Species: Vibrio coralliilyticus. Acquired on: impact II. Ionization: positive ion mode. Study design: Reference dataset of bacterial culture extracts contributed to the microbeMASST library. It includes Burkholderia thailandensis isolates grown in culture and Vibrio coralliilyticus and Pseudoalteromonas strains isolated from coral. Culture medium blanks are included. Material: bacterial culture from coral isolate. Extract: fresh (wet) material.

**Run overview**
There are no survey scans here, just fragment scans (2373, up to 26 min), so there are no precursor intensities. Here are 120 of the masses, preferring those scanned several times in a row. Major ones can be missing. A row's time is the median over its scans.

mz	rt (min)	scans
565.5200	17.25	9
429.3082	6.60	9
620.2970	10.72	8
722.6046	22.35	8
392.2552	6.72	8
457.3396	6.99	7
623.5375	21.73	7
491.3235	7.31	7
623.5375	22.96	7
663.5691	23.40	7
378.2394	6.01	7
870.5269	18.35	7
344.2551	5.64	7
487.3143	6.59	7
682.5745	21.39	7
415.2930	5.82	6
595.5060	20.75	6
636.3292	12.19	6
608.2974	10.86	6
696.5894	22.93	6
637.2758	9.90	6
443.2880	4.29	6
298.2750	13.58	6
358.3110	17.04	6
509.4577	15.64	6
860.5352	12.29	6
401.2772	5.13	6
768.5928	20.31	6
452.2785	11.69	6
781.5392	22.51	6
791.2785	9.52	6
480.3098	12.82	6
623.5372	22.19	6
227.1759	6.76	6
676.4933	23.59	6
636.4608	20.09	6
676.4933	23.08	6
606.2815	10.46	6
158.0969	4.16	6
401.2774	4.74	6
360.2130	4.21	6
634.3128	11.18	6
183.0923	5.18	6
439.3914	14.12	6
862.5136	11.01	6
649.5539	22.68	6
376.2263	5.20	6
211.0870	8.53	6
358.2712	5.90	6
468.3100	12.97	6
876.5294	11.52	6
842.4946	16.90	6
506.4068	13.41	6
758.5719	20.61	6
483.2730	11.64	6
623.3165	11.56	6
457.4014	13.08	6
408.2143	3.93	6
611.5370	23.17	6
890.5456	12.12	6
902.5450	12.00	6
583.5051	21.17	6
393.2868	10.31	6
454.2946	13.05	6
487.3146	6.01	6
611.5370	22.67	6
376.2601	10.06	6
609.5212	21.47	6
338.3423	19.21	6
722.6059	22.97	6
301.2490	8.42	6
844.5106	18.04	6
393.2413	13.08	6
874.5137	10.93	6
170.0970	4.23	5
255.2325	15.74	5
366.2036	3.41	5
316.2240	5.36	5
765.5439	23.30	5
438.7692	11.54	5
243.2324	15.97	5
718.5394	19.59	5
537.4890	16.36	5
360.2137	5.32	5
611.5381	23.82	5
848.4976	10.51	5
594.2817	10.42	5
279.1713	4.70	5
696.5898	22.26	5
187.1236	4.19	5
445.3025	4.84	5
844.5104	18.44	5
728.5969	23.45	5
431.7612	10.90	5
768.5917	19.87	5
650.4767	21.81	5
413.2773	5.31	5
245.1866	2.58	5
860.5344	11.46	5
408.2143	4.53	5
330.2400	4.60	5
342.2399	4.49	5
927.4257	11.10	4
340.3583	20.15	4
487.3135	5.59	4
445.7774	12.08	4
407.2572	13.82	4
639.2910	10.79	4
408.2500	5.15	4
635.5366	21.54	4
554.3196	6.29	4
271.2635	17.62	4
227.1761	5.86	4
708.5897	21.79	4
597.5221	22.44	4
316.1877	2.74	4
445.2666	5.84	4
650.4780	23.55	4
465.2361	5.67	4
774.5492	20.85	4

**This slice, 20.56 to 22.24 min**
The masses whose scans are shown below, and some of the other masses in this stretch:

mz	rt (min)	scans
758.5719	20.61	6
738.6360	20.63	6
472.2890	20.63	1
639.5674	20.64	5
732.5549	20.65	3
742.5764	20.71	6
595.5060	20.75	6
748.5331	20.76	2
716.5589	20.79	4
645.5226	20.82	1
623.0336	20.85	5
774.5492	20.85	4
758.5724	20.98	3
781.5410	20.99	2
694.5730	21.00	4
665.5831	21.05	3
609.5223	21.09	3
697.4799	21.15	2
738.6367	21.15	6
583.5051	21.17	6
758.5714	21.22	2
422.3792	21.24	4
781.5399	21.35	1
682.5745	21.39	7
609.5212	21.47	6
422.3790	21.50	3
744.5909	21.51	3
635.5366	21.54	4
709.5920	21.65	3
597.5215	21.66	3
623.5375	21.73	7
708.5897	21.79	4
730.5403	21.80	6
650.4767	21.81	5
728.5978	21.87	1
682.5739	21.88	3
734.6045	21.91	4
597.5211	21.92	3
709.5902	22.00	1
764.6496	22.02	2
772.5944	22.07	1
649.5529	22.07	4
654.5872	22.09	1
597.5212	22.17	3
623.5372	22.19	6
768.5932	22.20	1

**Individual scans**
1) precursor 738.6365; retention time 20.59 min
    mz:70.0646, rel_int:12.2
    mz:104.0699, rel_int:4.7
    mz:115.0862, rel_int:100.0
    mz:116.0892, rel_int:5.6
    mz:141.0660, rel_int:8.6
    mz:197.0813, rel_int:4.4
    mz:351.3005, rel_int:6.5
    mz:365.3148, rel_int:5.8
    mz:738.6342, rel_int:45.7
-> Low-mass fragments fit 141.0660 C6H9N2O2+, 115.0862 C5H11N2O+, 70.0646 C4H8N+. Formula candidates: C43H84N3O6+, score 0.16.

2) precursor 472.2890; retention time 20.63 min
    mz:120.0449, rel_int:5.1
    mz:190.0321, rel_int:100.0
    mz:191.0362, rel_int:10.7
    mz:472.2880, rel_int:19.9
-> Best ion formula, uncertain: C28H42NO3S+.

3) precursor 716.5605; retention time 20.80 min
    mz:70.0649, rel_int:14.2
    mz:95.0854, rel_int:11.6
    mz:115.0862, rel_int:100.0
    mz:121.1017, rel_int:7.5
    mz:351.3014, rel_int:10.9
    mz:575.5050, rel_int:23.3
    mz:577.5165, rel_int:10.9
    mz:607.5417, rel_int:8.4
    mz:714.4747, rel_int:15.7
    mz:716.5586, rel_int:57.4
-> Best ion formula, uncertain: C40H79NO7P+. This spectrum alone may not be enough to confirm it.

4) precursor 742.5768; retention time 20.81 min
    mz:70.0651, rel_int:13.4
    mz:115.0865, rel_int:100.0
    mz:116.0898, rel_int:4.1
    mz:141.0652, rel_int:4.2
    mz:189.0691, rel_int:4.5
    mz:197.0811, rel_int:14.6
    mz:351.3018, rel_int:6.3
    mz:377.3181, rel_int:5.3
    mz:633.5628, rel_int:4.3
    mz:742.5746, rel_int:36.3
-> Low-mass fragments fit 115.0865 C5H11N2O+, 70.0651 C4H8N+.

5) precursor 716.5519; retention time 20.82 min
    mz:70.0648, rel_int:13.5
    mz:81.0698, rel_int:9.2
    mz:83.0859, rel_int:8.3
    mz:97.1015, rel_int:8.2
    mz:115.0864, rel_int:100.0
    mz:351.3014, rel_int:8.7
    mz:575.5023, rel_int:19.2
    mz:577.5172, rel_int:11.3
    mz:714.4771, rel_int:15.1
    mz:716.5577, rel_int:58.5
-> Low-mass fragments fit 115.0864 C5H11N2O+, 97.1015 C7H13+, 83.0859 C6H11+, 81.0698 C6H9+, 70.0648 C4H8N+.

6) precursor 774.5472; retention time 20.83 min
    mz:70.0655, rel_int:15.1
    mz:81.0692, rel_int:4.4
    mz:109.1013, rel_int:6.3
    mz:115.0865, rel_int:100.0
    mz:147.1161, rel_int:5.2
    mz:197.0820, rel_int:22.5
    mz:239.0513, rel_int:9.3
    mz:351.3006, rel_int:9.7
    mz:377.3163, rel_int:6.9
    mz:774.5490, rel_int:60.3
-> Low-mass fragments fit 147.1161 C11H15+, 115.0865 C5H11N2O+, 109.1013 C8H13+, 70.0655 C4H8N+. Possible markers: 70.0655 (proline immonium).

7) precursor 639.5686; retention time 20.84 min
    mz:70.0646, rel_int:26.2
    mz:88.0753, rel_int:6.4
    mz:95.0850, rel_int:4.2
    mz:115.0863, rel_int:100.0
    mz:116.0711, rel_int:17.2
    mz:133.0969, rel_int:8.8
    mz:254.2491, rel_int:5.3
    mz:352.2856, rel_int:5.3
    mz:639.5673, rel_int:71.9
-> Tentatively 5-amino-2-(7-henicosanoyloxydodecanoylamino)pentanoic acid, CCCCCCCCCCCCCCCCCCCCC(=O)OC(CCCCC)CCCCCC(=O)NC(CCCN)C(=O)O or a related isomer (C38H74N2O5, [M+H]+).

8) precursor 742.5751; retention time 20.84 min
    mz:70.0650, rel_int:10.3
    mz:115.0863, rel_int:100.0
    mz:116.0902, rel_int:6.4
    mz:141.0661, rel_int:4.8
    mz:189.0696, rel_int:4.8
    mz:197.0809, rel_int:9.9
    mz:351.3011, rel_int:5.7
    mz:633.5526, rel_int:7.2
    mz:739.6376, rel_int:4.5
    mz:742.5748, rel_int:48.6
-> Low-mass fragments fit 115.0863 C5H11N2O+, 70.0650 C4H8N+.

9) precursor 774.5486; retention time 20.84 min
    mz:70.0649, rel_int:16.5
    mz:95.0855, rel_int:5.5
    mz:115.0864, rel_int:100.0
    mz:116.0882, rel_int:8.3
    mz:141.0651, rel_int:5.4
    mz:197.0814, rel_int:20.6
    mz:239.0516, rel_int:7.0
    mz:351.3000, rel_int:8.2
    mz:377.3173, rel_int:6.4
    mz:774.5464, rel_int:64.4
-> Low-mass fragments fit 115.0864 C5H11N2O+, 95.0855 C7H11+, 70.0649 C4H8N+. Possible markers: 70.0649 (proline immonium).

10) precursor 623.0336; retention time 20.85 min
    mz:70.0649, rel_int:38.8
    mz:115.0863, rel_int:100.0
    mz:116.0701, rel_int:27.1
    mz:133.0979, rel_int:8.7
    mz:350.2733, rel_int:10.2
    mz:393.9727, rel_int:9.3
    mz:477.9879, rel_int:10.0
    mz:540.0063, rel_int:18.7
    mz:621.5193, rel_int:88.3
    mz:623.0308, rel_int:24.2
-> Low-mass fragments fit 116.0701 C5H10NO2+, 115.0863 C5H11N2O+, 70.0649 C4H8N+. Possible markers: 70.0649 (proline immonium).

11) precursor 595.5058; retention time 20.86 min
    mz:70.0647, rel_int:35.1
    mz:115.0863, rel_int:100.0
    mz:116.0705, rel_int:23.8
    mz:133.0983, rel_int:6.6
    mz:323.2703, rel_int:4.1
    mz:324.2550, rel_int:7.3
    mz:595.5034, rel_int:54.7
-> Ion C35H67N2O5+, likely [M+H]+ of C35H66N2O5; structure open.

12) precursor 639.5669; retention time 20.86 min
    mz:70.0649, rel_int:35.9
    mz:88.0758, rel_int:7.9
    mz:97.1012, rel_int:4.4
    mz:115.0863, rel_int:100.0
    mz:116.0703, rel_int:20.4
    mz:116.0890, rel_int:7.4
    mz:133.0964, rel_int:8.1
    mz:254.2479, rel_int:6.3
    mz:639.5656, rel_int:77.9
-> Tentatively 5-amino-2-(7-henicosanoyloxydodecanoylamino)pentanoic acid, CCCCCCCCCCCCCCCCCCCCC(=O)OC(CCCCC)CCCCCC(=O)NC(CCCN)C(=O)O or a related isomer (C38H74N2O5, [M+H]+).

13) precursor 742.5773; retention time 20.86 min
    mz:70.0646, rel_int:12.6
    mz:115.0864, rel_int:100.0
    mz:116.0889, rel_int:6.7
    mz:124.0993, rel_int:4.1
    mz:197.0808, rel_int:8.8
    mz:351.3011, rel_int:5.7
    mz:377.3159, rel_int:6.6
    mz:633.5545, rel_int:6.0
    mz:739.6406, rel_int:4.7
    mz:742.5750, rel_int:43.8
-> Low-mass fragments fit 115.0864 C5H11N2O+, 70.0646 C4H8N+.

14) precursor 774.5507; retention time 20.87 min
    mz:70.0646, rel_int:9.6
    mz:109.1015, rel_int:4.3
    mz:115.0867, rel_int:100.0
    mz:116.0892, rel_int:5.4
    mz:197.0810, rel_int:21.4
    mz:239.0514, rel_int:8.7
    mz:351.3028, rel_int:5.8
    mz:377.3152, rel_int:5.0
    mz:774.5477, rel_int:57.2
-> Low-mass fragments fit 115.0867 C5H11N2O+, 70.0646 C4H8N+.

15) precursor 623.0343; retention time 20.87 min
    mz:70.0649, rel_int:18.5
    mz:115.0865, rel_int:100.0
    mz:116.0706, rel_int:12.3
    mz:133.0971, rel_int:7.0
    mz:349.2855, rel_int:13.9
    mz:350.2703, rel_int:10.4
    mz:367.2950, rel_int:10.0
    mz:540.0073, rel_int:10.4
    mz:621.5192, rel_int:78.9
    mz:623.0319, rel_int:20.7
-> Low-mass fragments fit 133.0971 C5H13N2O2+, 116.0706 C5H10NO2+, 115.0865 C5H11N2O+, 70.0649 C4H8N+. Possible markers: 70.0649 (proline immonium).

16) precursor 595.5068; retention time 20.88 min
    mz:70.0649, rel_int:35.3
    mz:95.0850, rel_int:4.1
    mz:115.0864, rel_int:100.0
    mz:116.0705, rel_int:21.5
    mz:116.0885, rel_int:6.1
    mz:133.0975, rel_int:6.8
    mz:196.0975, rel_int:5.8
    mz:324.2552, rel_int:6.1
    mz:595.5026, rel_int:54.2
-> Ion C35H67N2O5+, likely [M+H]+ of C35H66N2O5; structure open. Likely class: Carboxylic acids and derivatives.

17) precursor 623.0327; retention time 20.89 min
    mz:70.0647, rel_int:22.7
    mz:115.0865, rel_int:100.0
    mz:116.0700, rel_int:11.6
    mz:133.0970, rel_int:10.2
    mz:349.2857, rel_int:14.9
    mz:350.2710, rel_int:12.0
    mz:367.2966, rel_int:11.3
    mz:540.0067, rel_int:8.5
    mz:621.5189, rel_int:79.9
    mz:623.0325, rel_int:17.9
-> Low-mass fragments fit 133.0970 C5H13N2O2+, 116.0700 C5H10NO2+, 115.0865 C5H11N2O+, 70.0647 C4H8N+. Possible markers: 70.0647 (proline immonium).

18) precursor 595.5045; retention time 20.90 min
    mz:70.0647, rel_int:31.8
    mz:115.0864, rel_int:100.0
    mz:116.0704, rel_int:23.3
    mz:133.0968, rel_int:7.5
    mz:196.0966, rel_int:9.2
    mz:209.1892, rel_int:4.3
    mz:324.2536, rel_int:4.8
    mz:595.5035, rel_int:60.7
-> Ion C35H67N2O5+, likely [M+H]+ of C35H66N2O5; structure open. Likely class: Carboxylic acids and derivatives.

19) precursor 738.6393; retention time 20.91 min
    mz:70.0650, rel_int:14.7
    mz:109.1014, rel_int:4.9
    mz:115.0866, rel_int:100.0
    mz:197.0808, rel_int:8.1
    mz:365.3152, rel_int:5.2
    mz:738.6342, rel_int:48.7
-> Low-mass fragments fit 115.0866 C5H11N2O+, 70.0650 C4H8N+.

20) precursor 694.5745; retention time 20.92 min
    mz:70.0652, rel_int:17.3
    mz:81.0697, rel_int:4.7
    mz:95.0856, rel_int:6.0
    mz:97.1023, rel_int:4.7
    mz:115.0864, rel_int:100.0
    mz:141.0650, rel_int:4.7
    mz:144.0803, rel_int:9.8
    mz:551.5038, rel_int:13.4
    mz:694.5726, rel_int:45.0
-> Low-mass fragments fit 144.0803 C10H10N+, 115.0864 C5H11N2O+, 95.0856 C7H11+, 70.0652 C4H8N+. Possible markers: 70.0652 (proline immonium). Formula candidates: C40H76N3O6+, score 0.25.

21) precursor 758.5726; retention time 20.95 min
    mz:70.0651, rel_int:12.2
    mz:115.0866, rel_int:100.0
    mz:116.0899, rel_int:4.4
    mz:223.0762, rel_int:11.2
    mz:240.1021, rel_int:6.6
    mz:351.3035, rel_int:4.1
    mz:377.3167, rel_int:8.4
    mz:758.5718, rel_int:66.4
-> Low-mass fragments fit 115.0866 C5H11N2O+, 70.0651 C4H8N+.

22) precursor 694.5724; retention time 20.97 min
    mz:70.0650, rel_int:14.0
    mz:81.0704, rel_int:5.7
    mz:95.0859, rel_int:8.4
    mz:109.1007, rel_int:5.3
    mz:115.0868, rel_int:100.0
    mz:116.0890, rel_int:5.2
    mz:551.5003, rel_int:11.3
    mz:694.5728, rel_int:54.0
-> Low-mass fragments fit 115.0868 C5H11N2O+, 109.1007 C8H13+, 95.0859 C7H11+, 81.0704 C6H9+, 70.0650 C4H8N+.

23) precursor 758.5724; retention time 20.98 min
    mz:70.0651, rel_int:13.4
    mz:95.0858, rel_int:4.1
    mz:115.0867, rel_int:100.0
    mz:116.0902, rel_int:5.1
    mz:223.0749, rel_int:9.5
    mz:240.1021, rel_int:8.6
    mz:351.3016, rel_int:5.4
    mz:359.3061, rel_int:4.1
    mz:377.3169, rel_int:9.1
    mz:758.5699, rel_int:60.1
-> Low-mass fragments fit 115.0867 C5H11N2O+, 70.0651 C4H8N+.

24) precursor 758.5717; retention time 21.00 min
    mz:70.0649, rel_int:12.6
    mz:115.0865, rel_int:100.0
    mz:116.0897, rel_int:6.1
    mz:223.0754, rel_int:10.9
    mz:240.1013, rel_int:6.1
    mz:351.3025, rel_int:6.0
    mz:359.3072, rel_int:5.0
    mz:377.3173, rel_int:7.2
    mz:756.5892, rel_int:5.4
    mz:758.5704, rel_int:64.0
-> Low-mass fragments fit 115.0865 C5H11N2O+, 70.0649 C4H8N+.

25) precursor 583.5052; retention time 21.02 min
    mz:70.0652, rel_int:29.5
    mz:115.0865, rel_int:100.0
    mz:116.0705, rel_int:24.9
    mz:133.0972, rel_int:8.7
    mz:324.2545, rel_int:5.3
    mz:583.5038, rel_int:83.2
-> Tentatively CCCCCCCCCCCCCCC(=O)OC(CCCCCC)CCCCCCC(=O)NC(CCCN)C(=O)O or a related isomer (C34H66N2O5, [M+H]+).
Possible structures for C34H66N2O5 [M+H]+ (probability):
CCCCCCCCCCCCCCC(=O)OC(CCCCCC)CCCCCCC(=O)NC(CCCN)C(=O)O: 0.15
CCCCCCCCCCCC(CC(=O)NC(CCCN)C(=O)O)OC(=O)CCCCCCCCCCCC(C)C (in silico): 0.05
something else: 0.80

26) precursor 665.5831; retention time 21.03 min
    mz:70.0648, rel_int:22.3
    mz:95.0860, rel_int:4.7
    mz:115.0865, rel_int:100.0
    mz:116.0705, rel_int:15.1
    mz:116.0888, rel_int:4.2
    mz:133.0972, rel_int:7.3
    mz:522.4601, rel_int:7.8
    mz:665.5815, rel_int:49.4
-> Tentatively CCCCCCCCCC=CCCCCCCCCCC(=O)OC(CCCCCC)CCCCCCC(=O)NC(CCCN)C(=O)O or a related isomer (C40H76N2O5, [M+H]+).

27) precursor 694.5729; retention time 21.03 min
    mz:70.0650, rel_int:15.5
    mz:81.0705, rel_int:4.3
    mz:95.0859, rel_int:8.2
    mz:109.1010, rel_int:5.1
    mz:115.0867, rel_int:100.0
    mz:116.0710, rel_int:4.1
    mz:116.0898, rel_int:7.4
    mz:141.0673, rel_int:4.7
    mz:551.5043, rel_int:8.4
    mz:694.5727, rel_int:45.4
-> Low-mass fragments fit 115.0867 C5H11N2O+, 109.1010 C8H13+, 95.0859 C7H11+, 70.0650 C4H8N+. Possible markers: 70.0650 (proline immonium).

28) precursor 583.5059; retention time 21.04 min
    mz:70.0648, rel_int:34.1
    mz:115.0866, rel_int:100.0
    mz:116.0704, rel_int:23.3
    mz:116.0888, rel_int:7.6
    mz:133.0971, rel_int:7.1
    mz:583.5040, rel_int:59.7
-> Tentatively CCCCCCCCCCCCCCC(=O)OC(CCCCCC)CCCCCCC(=O)NC(CCCN)C(=O)O or a related isomer (C34H66N2O5, [M+H]+).
Possible structures for C34H66N2O5 [M+H]+ (probability):
CCCCCCCCCCCCCCC(=O)OC(CCCCCC)CCCCCCC(=O)NC(CCCN)C(=O)O: 0.15
CCCCCCCCCCCC(CC(=O)NC(CCCN)C(=O)O)OC(=O)CCCCCCCCCCCC(C)C (in silico): 0.05
something else: 0.80

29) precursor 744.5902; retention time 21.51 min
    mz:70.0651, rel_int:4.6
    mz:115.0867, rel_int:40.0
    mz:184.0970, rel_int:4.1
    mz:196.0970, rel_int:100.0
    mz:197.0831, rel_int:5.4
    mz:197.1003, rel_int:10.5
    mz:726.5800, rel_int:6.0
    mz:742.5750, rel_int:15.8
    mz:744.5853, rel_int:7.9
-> Low-mass fragments fit 115.0867 C5H11N2O+. Formula candidates: C44H78N3O6+, score 0.13.

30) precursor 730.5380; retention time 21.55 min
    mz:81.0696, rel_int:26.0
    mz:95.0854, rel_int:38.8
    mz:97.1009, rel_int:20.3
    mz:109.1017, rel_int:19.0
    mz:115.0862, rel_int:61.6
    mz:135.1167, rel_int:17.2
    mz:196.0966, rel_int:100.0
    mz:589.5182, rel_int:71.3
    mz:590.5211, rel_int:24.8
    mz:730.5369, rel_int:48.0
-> Level 3: PE 35:2 | C40H76NO8P | [M+H]+.

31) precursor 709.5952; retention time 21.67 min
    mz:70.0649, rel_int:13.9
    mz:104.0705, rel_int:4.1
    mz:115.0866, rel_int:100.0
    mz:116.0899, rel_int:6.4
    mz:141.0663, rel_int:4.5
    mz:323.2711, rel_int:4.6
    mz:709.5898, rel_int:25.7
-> Low-mass fragments fit 115.0866 C5H11N2O+, 70.0649 C4H8N+. Formula candidates: C38H81N2O9+, score 0.14.

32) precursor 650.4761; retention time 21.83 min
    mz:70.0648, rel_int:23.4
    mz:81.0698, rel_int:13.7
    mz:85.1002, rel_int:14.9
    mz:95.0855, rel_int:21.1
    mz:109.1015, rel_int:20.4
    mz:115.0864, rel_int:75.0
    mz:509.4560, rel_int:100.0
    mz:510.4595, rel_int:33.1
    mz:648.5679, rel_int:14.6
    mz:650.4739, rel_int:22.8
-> PE 29:0, C34H68NO8P, [M+H]+; phosphatidylethanolamine by its class-specific fragments.

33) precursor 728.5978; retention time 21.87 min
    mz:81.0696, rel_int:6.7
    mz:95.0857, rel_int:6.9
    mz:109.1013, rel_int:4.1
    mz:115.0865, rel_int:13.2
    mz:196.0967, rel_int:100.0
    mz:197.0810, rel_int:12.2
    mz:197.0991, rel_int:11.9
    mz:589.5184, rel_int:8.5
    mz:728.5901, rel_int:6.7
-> Low-mass fragments fit 115.0865 C5H11N2O+, 95.0857 C7H11+, 81.0696 C6H9+.

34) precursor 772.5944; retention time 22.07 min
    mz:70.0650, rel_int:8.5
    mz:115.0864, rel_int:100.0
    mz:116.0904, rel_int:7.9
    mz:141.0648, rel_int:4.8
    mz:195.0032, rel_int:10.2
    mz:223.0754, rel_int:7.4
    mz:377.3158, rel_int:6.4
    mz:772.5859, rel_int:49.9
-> Low-mass fragments fit 115.0864 C5H11N2O+, 70.0650 C4H8N+.

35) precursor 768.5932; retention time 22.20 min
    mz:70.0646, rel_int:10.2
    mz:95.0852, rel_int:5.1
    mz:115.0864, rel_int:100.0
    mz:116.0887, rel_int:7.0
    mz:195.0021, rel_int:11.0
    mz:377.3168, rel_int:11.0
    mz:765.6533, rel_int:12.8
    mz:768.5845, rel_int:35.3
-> Low-mass fragments fit 115.0864 C5H11N2O+, 95.0852 C7H11+, 70.0646 C4H8N+.

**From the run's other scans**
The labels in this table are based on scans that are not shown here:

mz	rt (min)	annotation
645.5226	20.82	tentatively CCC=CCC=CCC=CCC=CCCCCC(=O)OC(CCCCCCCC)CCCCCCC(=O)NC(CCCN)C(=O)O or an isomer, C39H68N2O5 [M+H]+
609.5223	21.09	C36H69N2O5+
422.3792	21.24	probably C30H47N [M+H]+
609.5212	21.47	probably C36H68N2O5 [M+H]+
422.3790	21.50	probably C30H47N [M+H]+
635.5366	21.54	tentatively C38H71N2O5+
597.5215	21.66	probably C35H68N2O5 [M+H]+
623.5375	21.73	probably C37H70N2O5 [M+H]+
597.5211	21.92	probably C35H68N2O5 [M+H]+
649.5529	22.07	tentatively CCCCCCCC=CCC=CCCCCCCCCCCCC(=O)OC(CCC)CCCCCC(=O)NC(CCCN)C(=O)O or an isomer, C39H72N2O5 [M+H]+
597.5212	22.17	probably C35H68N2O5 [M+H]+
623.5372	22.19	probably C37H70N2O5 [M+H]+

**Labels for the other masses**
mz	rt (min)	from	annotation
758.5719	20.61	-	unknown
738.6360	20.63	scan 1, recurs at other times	unknown (perhaps background, or a peak's tail)
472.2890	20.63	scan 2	tentatively C28H42NO3S+
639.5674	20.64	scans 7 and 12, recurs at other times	tentatively 5-amino-2-(7-henicosanoyloxydodecanoylamino)pentanoic acid or an isomer, C38H74N2O5 [M+H]+ (perhaps background, or a peak's tail)
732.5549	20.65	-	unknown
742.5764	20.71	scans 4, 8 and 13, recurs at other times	unknown (perhaps background, or a peak's tail)
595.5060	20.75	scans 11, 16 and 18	probably C35H66N2O5 [M+H]+
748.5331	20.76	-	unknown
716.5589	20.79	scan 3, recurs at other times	tentatively C40H79NO7P+ (perhaps background, or a peak's tail)
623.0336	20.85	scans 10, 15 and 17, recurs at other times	unknown (perhaps background, or a peak's tail)
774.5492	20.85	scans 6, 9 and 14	unknown
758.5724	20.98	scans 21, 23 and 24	unknown
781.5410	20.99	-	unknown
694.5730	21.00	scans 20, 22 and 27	unknown
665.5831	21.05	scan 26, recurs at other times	tentatively CCCCCCCCCC=CCCCCCCCCCC(=O)OC(CCCCCC)CCCCCCC(=O)NC(CCCN)C(=O)O or an isomer, C40H76N2O5 [M+H]+ (perhaps background, or a peak's tail)
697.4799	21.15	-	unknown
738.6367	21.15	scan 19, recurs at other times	unknown (perhaps background, or a peak's tail)
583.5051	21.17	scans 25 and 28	tentatively CCCCCCCCCCCCCCC(=O)OC(CCCCCC)CCCCCCC(=O)NC(CCCN)C(=O)O or an isomer, C34H66N2O5 [M+H]+
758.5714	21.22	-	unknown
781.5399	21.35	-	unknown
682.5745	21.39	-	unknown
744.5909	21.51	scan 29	unknown
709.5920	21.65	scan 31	unknown
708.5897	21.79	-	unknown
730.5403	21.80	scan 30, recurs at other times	PE 35:2, C40H76NO8P [M+H]+ (perhaps background, or a peak's tail)
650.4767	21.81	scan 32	PE 29:0, C34H68NO8P [M+H]+
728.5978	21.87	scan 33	unknown
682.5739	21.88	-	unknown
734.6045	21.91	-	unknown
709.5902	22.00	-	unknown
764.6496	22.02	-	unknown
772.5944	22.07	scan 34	unknown
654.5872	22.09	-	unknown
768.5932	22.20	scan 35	unknown